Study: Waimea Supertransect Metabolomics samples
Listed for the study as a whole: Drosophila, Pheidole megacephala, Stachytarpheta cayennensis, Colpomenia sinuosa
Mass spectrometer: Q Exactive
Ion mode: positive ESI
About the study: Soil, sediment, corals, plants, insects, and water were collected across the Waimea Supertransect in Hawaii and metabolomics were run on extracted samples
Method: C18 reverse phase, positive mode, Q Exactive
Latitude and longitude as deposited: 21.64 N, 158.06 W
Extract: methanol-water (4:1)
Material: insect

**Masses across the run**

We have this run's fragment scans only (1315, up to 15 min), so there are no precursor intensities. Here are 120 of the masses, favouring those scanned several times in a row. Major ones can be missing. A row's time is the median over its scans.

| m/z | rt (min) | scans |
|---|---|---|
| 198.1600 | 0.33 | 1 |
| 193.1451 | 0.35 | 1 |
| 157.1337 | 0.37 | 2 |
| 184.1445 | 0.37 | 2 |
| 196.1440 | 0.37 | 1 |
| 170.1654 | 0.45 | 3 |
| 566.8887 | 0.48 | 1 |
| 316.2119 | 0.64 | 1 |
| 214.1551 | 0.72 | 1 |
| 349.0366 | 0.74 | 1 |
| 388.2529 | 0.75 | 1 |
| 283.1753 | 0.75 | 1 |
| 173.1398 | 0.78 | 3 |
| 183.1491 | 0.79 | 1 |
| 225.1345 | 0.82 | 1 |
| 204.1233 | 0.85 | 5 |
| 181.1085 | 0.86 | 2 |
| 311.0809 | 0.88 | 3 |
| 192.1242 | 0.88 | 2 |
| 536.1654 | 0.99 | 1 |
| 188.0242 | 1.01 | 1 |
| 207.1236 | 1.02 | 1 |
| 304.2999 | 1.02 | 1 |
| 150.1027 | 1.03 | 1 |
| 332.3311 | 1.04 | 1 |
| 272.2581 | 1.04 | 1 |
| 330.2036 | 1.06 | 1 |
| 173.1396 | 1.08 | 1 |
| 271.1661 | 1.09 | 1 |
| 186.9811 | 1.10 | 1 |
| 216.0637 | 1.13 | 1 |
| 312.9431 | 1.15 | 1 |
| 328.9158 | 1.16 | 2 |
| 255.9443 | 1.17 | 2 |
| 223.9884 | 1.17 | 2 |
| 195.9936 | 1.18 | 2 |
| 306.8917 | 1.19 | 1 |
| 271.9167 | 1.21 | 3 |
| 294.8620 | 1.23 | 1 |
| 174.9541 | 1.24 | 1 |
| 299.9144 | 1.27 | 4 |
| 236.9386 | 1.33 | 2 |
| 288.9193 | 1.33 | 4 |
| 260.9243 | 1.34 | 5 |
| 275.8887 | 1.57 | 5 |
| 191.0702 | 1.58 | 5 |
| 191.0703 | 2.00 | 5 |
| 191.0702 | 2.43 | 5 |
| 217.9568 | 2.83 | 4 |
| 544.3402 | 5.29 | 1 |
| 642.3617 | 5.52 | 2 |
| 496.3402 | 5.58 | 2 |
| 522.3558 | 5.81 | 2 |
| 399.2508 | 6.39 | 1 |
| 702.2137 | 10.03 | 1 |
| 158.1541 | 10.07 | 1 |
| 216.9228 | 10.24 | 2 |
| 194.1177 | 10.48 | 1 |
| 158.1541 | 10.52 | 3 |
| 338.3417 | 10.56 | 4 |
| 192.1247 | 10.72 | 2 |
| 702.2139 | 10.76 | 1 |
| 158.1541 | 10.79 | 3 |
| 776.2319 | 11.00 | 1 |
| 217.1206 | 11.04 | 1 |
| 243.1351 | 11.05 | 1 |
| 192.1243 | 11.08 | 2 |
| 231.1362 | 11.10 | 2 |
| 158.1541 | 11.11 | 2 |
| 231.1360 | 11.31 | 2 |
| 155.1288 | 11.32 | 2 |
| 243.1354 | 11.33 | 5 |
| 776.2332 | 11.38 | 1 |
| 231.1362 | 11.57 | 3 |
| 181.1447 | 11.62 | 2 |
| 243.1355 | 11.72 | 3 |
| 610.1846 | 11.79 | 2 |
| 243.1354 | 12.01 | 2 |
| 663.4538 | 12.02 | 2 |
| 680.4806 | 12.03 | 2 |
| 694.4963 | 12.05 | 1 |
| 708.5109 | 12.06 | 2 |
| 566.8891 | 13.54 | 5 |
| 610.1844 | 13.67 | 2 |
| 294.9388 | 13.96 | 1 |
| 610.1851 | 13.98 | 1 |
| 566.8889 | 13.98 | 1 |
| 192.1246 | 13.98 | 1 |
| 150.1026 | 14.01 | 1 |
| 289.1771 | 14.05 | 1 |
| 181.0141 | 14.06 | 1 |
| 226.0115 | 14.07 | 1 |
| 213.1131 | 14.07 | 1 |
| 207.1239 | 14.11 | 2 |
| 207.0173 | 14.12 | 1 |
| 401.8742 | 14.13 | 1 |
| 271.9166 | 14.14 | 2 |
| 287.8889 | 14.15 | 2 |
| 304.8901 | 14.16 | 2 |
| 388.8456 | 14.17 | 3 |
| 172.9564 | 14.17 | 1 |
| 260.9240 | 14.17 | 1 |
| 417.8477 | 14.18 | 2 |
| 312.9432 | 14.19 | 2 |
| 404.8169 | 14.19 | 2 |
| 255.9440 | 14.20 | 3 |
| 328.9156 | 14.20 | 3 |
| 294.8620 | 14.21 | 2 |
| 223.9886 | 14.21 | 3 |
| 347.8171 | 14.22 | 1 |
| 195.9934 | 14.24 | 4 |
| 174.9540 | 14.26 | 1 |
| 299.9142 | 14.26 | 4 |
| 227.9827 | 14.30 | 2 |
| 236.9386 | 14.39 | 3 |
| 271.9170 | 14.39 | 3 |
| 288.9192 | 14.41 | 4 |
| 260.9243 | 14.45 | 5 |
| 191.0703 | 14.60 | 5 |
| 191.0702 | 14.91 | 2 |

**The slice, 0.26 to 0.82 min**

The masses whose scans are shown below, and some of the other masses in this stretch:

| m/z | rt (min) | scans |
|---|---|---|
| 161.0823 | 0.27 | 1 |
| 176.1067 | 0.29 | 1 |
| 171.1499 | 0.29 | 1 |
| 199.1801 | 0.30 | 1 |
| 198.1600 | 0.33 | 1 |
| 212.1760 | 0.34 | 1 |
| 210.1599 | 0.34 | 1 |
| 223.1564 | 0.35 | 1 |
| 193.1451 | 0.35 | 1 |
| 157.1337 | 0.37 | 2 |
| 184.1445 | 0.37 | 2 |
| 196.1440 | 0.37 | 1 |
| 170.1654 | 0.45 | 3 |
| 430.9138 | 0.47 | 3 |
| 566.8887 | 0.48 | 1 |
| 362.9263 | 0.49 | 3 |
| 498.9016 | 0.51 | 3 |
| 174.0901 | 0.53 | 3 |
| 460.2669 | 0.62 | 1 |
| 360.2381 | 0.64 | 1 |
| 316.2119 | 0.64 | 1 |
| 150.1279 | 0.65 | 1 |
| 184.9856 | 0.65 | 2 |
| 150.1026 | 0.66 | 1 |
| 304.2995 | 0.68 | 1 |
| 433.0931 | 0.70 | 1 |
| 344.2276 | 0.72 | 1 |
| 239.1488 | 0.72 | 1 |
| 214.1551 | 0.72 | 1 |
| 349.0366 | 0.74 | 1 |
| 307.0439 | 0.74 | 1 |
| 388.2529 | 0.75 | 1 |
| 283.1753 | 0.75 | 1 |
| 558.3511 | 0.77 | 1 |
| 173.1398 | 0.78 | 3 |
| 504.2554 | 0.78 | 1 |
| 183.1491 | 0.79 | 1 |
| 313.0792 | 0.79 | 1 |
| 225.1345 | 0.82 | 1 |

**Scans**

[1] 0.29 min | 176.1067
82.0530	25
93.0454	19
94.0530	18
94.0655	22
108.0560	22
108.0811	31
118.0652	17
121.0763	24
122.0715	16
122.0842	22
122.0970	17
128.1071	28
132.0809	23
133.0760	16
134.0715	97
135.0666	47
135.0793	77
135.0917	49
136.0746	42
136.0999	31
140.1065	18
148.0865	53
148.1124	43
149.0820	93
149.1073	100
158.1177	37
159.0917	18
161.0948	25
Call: Best ion formula, uncertain: C11H14NO+. This spectrum alone may not be enough to confirm it.

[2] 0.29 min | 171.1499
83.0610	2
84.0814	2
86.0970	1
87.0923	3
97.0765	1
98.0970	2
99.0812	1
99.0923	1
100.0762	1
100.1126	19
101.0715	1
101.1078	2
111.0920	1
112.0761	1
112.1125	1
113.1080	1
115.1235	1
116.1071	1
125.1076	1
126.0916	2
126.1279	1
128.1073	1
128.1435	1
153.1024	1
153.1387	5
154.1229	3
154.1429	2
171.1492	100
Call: Likely formula C9H18N2O ([M+H]+, ion C9H19N2O+).
Peaks:
83.0610 C4H7N2+
84.0814 C5H10N+
86.0970 C5H12N+
87.0923 C4H11N2+
98.0970 C6H12N+
99.0812 C6H11O+
99.0923 C5H11N2+
100.0762 C5H10NO+
100.1126 C6H14N+
101.1078 C5H13N2+
111.0920 C6H11N2+
112.0761 C6H10NO+
112.1125 C7H14N+
113.1080 C6H13N2+
115.1235 C6H15N2+
125.1076 C7H13N2+
126.0916 C7H12NO+
126.1279 C8H16N+
128.1073 C7H14NO+
128.1435 C8H18N+
153.1387 C9H17N2+
154.1229 C9H16NO+
171.1492 precursor

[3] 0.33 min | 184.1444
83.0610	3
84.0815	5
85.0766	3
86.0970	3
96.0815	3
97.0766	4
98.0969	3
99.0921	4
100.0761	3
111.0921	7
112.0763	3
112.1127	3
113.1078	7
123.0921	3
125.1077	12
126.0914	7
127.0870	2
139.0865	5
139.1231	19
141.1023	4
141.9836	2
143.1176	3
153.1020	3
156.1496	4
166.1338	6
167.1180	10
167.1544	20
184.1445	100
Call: Likely formula C9H17N3O ([M+H]+, ion C9H18N3O+).
Peaks:
83.0610 C4H7N2+
84.0815 C5H10N+
85.0766 C4H9N2+
86.0970 C5H12N+
96.0815 C6H10N+
97.0766 C5H9N2+
98.0969 C6H12N+
99.0921 C5H11N2+
100.0761 C5H10NO+
111.0921 C6H11N2+
112.0763 C6H10NO+
112.1127 C7H14N+
113.1078 C6H13N2+
123.0921 C7H11N2+
125.1077 C7H13N2+
126.0914 C7H12NO+
127.0870 C6H11N2O+
139.0865 C7H11N2O+
139.1231 C8H15N2+
141.1023 C7H13N2O+
143.1176 C7H15N2O+
153.1020 C8H13N2O+
156.1496 C8H18N3+
166.1338 C9H16N3+
167.1180 C9H15N2O+
184.1445 precursor

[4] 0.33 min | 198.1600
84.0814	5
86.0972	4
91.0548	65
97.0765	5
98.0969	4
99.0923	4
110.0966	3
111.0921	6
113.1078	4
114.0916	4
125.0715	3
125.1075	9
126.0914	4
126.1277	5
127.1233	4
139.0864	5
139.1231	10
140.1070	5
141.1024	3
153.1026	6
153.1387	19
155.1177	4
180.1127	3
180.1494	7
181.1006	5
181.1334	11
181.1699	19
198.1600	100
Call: Best ion formula, uncertain: C10H20N3O+.
Peaks:
84.0814 C5H10N+
86.0972 C5H12N+
91.0548 C7H7+
97.0765 C5H9N2+
98.0969 C6H12N+
99.0923 C5H11N2+
110.0966 C7H12N+
111.0921 C6H11N2+
113.1078 C6H13N2+
114.0916 C6H12NO+
125.0715 C6H9N2O+
125.1075 C7H13N2+
126.0914 C7H12NO+
126.1277 C8H16N+
127.1233 C7H15N2+
139.0864 C7H11N2O+
139.1231 C8H15N2+
140.1070 C8H14NO+
141.1024 C7H13N2O+
153.1026 C8H13N2O+
153.1387 C9H17N2+
155.1177 C8H15N2O+
180.1494 C10H18N3+
181.1334 C10H17N2O+
198.1600 precursor

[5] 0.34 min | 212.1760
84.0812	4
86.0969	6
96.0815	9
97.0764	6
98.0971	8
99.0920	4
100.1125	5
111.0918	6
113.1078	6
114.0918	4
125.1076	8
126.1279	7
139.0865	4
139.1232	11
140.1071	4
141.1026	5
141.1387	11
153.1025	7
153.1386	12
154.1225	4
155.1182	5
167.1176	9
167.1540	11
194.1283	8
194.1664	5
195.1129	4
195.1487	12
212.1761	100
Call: Best ion formula, uncertain: C11H22N3O+.
Peaks:
84.0812 C5H10N+
86.0969 C5H12N+
96.0815 C6H10N+
97.0764 C5H9N2+
98.0971 C6H12N+
99.0920 C5H11N2+
100.1125 C6H14N+
111.0918 C6H11N2+
113.1078 C6H13N2+
114.0918 C6H12NO+
125.1076 C7H13N2+
126.1279 C8H16N+
139.0865 C7H11N2O+
139.1232 C8H15N2+
140.1071 C8H14NO+
141.1026 C7H13N2O+
141.1387 C8H17N2+
153.1025 C8H13N2O+
153.1386 C9H17N2+
154.1225 C9H16NO+
155.1182 C8H15N2O+
194.1664 C11H20N3+
212.1761 precursor

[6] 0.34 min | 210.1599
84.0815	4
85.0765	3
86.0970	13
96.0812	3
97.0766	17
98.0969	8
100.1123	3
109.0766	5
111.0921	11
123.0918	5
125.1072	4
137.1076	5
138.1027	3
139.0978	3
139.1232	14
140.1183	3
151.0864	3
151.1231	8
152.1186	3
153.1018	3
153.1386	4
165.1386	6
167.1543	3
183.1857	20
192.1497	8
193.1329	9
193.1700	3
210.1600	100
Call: Neutral losses: H2O to 192.1497, HNCO to 167.1543, CH3NO to 165.1386, C3H9N to 151.0864. Small ions: 152.1186 C8H14N3+, 151.1231 C9H15N2+, 140.1183 C7H14N3+, 139.1232 C8H15N2+, 138.1027 C7H12N3+, 137.1076 C8H13N2+, 123.0918 C7H11N2+, 111.0921 C6H11N2+, 109.0766 C6H9N2+, 100.1123 C6H14N+, 98.0969 C6H12N+, 97.0766 C5H9N2+, 96.0812 C6H10N+, 86.0970 C5H12N+, 85.0765 C4H9N2+, 84.0815 C5H10N+. Possible markers: 86.0970 (leucine or isoleucine immonium), 84.0815 (lysine or pipecolate immonium). No formula scored well. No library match.

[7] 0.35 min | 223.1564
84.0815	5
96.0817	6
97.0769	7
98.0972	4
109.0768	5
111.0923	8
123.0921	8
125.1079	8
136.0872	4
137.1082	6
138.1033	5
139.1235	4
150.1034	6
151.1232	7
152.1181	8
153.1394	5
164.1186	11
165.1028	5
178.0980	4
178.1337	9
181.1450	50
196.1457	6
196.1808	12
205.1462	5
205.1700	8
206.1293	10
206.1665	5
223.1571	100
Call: Best ion formula, uncertain: C11H19N4O+.
Peaks:
84.0815 C5H10N+
96.0817 C6H10N+
97.0769 C5H9N2+
98.0972 C6H12N+
109.0768 C6H9N2+
111.0923 C6H11N2+
123.0921 C7H11N2+
125.1079 C7H13N2+
136.0872 C7H10N3+
137.1082 C8H13N2+
138.1033 C7H12N3+
139.1235 C8H15N2+
150.1034 C8H12N3+
151.1232 C9H15N2+
152.1181 C8H14N3+
153.1394 C9H17N2+
164.1186 C9H14N3+
165.1028 C9H13N2O+
178.0980 C9H12N3O+
178.1337 C10H16N3+
181.1450 C9H17N4+
196.1457 C10H18N3O+
205.1462 C11H17N4+
206.1293 C11H16N3O+
223.1571 precursor

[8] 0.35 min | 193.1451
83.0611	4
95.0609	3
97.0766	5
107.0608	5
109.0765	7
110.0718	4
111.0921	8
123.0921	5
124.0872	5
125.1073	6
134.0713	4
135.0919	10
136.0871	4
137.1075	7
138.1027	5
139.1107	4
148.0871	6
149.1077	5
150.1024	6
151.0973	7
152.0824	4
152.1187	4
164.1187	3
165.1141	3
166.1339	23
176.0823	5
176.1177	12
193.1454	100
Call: Best ion formula, uncertain: C10H17N4+. This spectrum alone may not be enough to confirm it.
Peaks:
83.0611 C4H7N2+
95.0609 C5H7N2+
97.0766 C5H9N2+
107.0608 C6H7N2+
109.0765 C6H9N2+
110.0718 C5H8N3+
111.0921 C6H11N2+
123.0921 C7H11N2+
124.0872 C6H10N3+
125.1073 C7H13N2+
134.0713 C7H8N3+
135.0919 C8H11N2+
136.0871 C7H10N3+
137.1075 C8H13N2+
138.1027 C7H12N3+
148.0871 C8H10N3+
149.1077 C9H13N2+
150.1024 C8H12N3+
152.1187 C8H14N3+
164.1187 C9H14N3+
165.1141 C8H13N4+
166.1339 C9H16N3+
193.1454 precursor

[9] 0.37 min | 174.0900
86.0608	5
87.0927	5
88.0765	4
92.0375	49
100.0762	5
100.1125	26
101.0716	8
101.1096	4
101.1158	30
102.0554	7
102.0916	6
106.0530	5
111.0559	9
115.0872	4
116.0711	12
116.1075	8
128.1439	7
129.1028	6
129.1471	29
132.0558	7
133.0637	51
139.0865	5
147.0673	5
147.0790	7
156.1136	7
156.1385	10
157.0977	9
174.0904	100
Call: Neutral losses: HCN to 147.0790. Small ions: 147.0673 C7H7N4+, 132.0558 C7H6N3+, 100.0762 C5H10NO+, 88.0765 C4H10NO+, 86.0608 C4H8NO+. No formula scored well. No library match.

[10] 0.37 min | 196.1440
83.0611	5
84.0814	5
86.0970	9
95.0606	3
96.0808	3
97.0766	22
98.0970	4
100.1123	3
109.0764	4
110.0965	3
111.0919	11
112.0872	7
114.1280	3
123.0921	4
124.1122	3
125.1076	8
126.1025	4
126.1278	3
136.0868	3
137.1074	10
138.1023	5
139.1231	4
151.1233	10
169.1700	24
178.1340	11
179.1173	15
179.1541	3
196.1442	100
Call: Best ion formula, uncertain: C10H18N3O+. This ion alone may not settle the call.
Peaks:
83.0611 C4H7N2+
84.0814 C5H10N+
86.0970 C5H12N+
95.0606 C5H7N2+
96.0808 C6H10N+
97.0766 C5H9N2+
98.0970 C6H12N+
100.1123 C6H14N+
109.0764 C6H9N2+
110.0965 C7H12N+
111.0919 C6H11N2+
112.0872 C5H10N3+
114.1280 C7H16N+
123.0921 C7H11N2+
124.1122 C8H14N+
125.1076 C7H13N2+
126.1025 C6H12N3+
126.1278 C8H16N+
136.0868 C7H10N3+
137.1074 C8H13N2+
138.1023 C7H12N3+
139.1231 C8H15N2+
151.1233 C9H15N2+
178.1340 C10H16N3+
196.1442 precursor

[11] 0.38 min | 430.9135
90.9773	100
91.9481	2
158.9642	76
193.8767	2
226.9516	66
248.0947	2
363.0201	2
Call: Likely salt cluster ion.

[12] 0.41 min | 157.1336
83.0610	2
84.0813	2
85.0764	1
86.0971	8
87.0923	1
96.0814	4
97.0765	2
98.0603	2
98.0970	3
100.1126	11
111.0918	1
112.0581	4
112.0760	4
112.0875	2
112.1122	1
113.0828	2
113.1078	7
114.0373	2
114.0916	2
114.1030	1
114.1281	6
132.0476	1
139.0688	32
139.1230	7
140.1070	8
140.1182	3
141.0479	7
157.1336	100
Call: Likely formula C8H16N2O ([M+H]+, ion C8H17N2O+).
Peaks:
83.0610 C4H7N2+
84.0813 C5H10N+
85.0764 C4H9N2+
86.0971 C5H12N+
96.0814 C6H10N+
97.0765 C5H9N2+
98.0603 C5H8NO+
98.0970 C6H12N+
100.1126 C6H14N+
111.0918 C6H11N2+
112.0760 C6H10NO+
113.1078 C6H13N2+
114.0916 C6H12NO+
114.1281 C7H16N+
139.1230 C8H15N2+
140.1070 C8H14NO+
157.1336 precursor

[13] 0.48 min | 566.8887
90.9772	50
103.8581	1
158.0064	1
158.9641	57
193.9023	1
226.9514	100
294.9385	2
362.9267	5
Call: Likely salt cluster ion.

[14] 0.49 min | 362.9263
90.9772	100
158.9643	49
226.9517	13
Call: Likely salt cluster ion.

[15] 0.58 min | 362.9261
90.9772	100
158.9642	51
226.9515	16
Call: Likely salt cluster ion.

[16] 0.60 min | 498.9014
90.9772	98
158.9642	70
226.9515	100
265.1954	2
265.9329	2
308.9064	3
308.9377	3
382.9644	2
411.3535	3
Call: Likely salt cluster ion.

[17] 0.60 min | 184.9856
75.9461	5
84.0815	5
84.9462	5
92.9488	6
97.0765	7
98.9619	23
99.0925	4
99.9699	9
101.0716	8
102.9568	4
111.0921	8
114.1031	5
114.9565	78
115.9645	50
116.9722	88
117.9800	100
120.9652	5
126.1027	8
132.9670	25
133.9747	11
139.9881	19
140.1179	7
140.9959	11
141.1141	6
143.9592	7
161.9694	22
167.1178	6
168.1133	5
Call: Likely inorganic or metal-containing ion.

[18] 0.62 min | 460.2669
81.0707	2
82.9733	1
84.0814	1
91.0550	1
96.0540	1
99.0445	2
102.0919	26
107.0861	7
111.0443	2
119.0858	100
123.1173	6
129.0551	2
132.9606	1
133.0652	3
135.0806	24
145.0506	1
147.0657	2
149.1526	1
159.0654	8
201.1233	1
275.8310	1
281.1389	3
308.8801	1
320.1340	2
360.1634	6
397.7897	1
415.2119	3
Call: Small ions: 135.0806 C9H11O+, 123.1173 C9H15+, 119.0858 C9H11+, 107.0861 C8H11+, 102.0919 C5H12NO+. Candidate ion formulas, none certain: C24H39NNaO6+ 0.14. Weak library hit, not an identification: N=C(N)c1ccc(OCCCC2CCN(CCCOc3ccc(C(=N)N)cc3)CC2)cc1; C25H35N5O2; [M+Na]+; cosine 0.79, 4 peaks.

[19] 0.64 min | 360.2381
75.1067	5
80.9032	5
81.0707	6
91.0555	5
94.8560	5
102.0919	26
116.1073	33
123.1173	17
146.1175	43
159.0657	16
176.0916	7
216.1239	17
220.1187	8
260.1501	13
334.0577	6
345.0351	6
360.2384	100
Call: Likely formula C18H33NO6 ([M+H]+, ion C18H34NO6+).
Possible structures for C18H33NO6 [M+H]+ (probability):
CC(C)(O)CON1C(C)(C)CC(OC(=O)CCCC(=O)O)CC1(C)C 4%
COC(=O)CCC(=O)OC1CC(C)(C)N(OCC(C)(C)O)C(C)(C)C1 4%
CC1(C)CC(O)CC(C)(C)N1CCOC(=O)CCCC(=O)OCCO (in silico) 3%
none of these 89%
Peaks:
81.0707 C6H9+
91.0555 C7H7+
102.0919 C5H12NO+
116.1073 C6H14NO+
123.1173 C9H15+
146.1175 C7H16NO2+
159.0657 C7H11O4+
176.0916 C7H14NO4+
216.1239 C10H18NO4+
220.1187 C9H18NO5+
260.1501 C12H22NO5+
360.2384 precursor

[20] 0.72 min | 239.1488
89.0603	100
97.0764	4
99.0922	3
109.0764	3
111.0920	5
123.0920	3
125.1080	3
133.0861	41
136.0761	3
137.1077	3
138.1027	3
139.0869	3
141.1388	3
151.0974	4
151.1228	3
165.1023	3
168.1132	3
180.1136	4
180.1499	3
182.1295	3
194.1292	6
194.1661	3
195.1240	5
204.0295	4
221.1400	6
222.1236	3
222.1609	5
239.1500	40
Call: [M+H]+ of C10H22O6; a weak lead is pentaethylene glycol, OCCOCCOCCOCCOCCO or something close to it. Class: Organooxygen compounds.
Possible structures for C10H22O6 [M+H]+ (probability):
pentaethylene glycol, OCCOCCOCCOCCOCCO 47%
none of these 53%
Peaks:
89.0603 C4H9O2+
133.0861 C6H13O3+
195.1240 C8H19O5+
221.1400 C10H21O5+
239.1500 precursor

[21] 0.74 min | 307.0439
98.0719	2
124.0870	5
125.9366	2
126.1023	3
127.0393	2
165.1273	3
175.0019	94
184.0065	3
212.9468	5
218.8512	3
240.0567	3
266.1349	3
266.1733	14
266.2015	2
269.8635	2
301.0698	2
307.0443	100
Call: Neutral losses: C5H8O4 to 175.0019. Small ions: 124.0870 C6H10N3+. Candidate ion formulas, none certain: C8H12N4O7P+ 0.11. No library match.

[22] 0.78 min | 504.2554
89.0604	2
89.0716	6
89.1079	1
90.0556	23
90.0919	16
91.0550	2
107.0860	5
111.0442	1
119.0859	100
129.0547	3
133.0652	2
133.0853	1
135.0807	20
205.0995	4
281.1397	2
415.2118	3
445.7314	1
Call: Candidate ion formulas, none certain: C22H38N3O10+ 0.59. Top candidate: [M+H]+ of C22H37N3O10. Assuming C22H38N3O10+: assigned ions: 135.0807 C9H11O+, 119.0859 C9H11+, 107.0860 C8H11+, 90.0919 C4H12NO+, 90.0556 C3H8NO2+, 89.0716 C3H9N2O+. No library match.

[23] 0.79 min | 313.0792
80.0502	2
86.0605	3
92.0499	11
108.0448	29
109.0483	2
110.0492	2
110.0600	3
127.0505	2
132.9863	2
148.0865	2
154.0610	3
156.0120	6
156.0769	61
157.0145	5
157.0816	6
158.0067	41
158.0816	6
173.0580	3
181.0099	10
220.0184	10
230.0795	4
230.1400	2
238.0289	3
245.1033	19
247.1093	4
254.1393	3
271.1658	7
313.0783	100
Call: Small ions: 158.0816 C7H12NO3+, 156.0769 C6H10N3O2+, 108.0448 C6H6NO+, 92.0499 C6H6N+. No formula scored well. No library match.

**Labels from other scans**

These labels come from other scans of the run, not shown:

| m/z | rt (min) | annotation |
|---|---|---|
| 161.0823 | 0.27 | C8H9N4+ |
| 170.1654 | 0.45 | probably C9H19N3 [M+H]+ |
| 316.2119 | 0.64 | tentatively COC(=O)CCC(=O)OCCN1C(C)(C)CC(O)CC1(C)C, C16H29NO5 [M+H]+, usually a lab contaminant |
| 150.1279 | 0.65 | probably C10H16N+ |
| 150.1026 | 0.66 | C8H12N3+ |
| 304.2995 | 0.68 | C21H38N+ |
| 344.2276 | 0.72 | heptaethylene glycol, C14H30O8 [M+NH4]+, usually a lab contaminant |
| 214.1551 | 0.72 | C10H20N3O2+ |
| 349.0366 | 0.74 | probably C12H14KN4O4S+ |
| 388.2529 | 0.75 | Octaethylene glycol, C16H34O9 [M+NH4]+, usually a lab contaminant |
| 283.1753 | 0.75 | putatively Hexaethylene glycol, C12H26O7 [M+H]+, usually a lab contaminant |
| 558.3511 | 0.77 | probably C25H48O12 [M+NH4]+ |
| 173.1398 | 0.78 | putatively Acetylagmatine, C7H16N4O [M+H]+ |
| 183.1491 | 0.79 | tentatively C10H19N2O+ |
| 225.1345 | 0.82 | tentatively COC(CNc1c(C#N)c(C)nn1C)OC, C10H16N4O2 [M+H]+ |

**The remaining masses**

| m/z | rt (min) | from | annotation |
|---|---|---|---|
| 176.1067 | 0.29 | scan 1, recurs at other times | tentatively C11H14NO+ (perhaps background, or a peak's tail) |
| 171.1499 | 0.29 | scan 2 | probably C9H18N2O [M+H]+ |
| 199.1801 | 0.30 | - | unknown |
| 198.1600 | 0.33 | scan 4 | tentatively C10H20N3O+ |
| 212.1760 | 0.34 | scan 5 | tentatively C11H22N3O+ |
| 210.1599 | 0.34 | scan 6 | unknown |
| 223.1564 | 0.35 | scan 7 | tentatively C11H19N4O+ |
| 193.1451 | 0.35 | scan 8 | tentatively C10H17N4+ |
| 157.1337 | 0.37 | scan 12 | probably C8H16N2O [M+H]+ |
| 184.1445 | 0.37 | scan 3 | probably C9H17N3O [M+H]+ |
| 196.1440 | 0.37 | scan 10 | tentatively C10H18N3O+ |
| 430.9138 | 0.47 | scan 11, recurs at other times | probably a salt cluster ion (perhaps background, or a peak's tail) |
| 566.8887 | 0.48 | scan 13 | probably a salt cluster ion |
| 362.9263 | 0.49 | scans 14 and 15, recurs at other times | probably a salt cluster ion (perhaps background, or a peak's tail) |
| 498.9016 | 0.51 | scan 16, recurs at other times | probably a salt cluster ion (perhaps background, or a peak's tail) |
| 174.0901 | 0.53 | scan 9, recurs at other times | unknown (perhaps background, or a peak's tail) |
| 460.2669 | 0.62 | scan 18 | unknown |
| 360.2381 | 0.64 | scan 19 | probably C18H33NO6 [M+H]+ |
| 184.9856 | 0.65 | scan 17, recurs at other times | probably an inorganic or metal-containing ion (perhaps background, or a peak's tail) |
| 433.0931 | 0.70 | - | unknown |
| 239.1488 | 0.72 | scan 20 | tentatively pentaethylene glycol or an isomer, C10H22O6 [M+H]+, usually a lab contaminant |
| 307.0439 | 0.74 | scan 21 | unknown |
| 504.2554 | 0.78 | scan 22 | unknown |
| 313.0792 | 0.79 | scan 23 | unknown |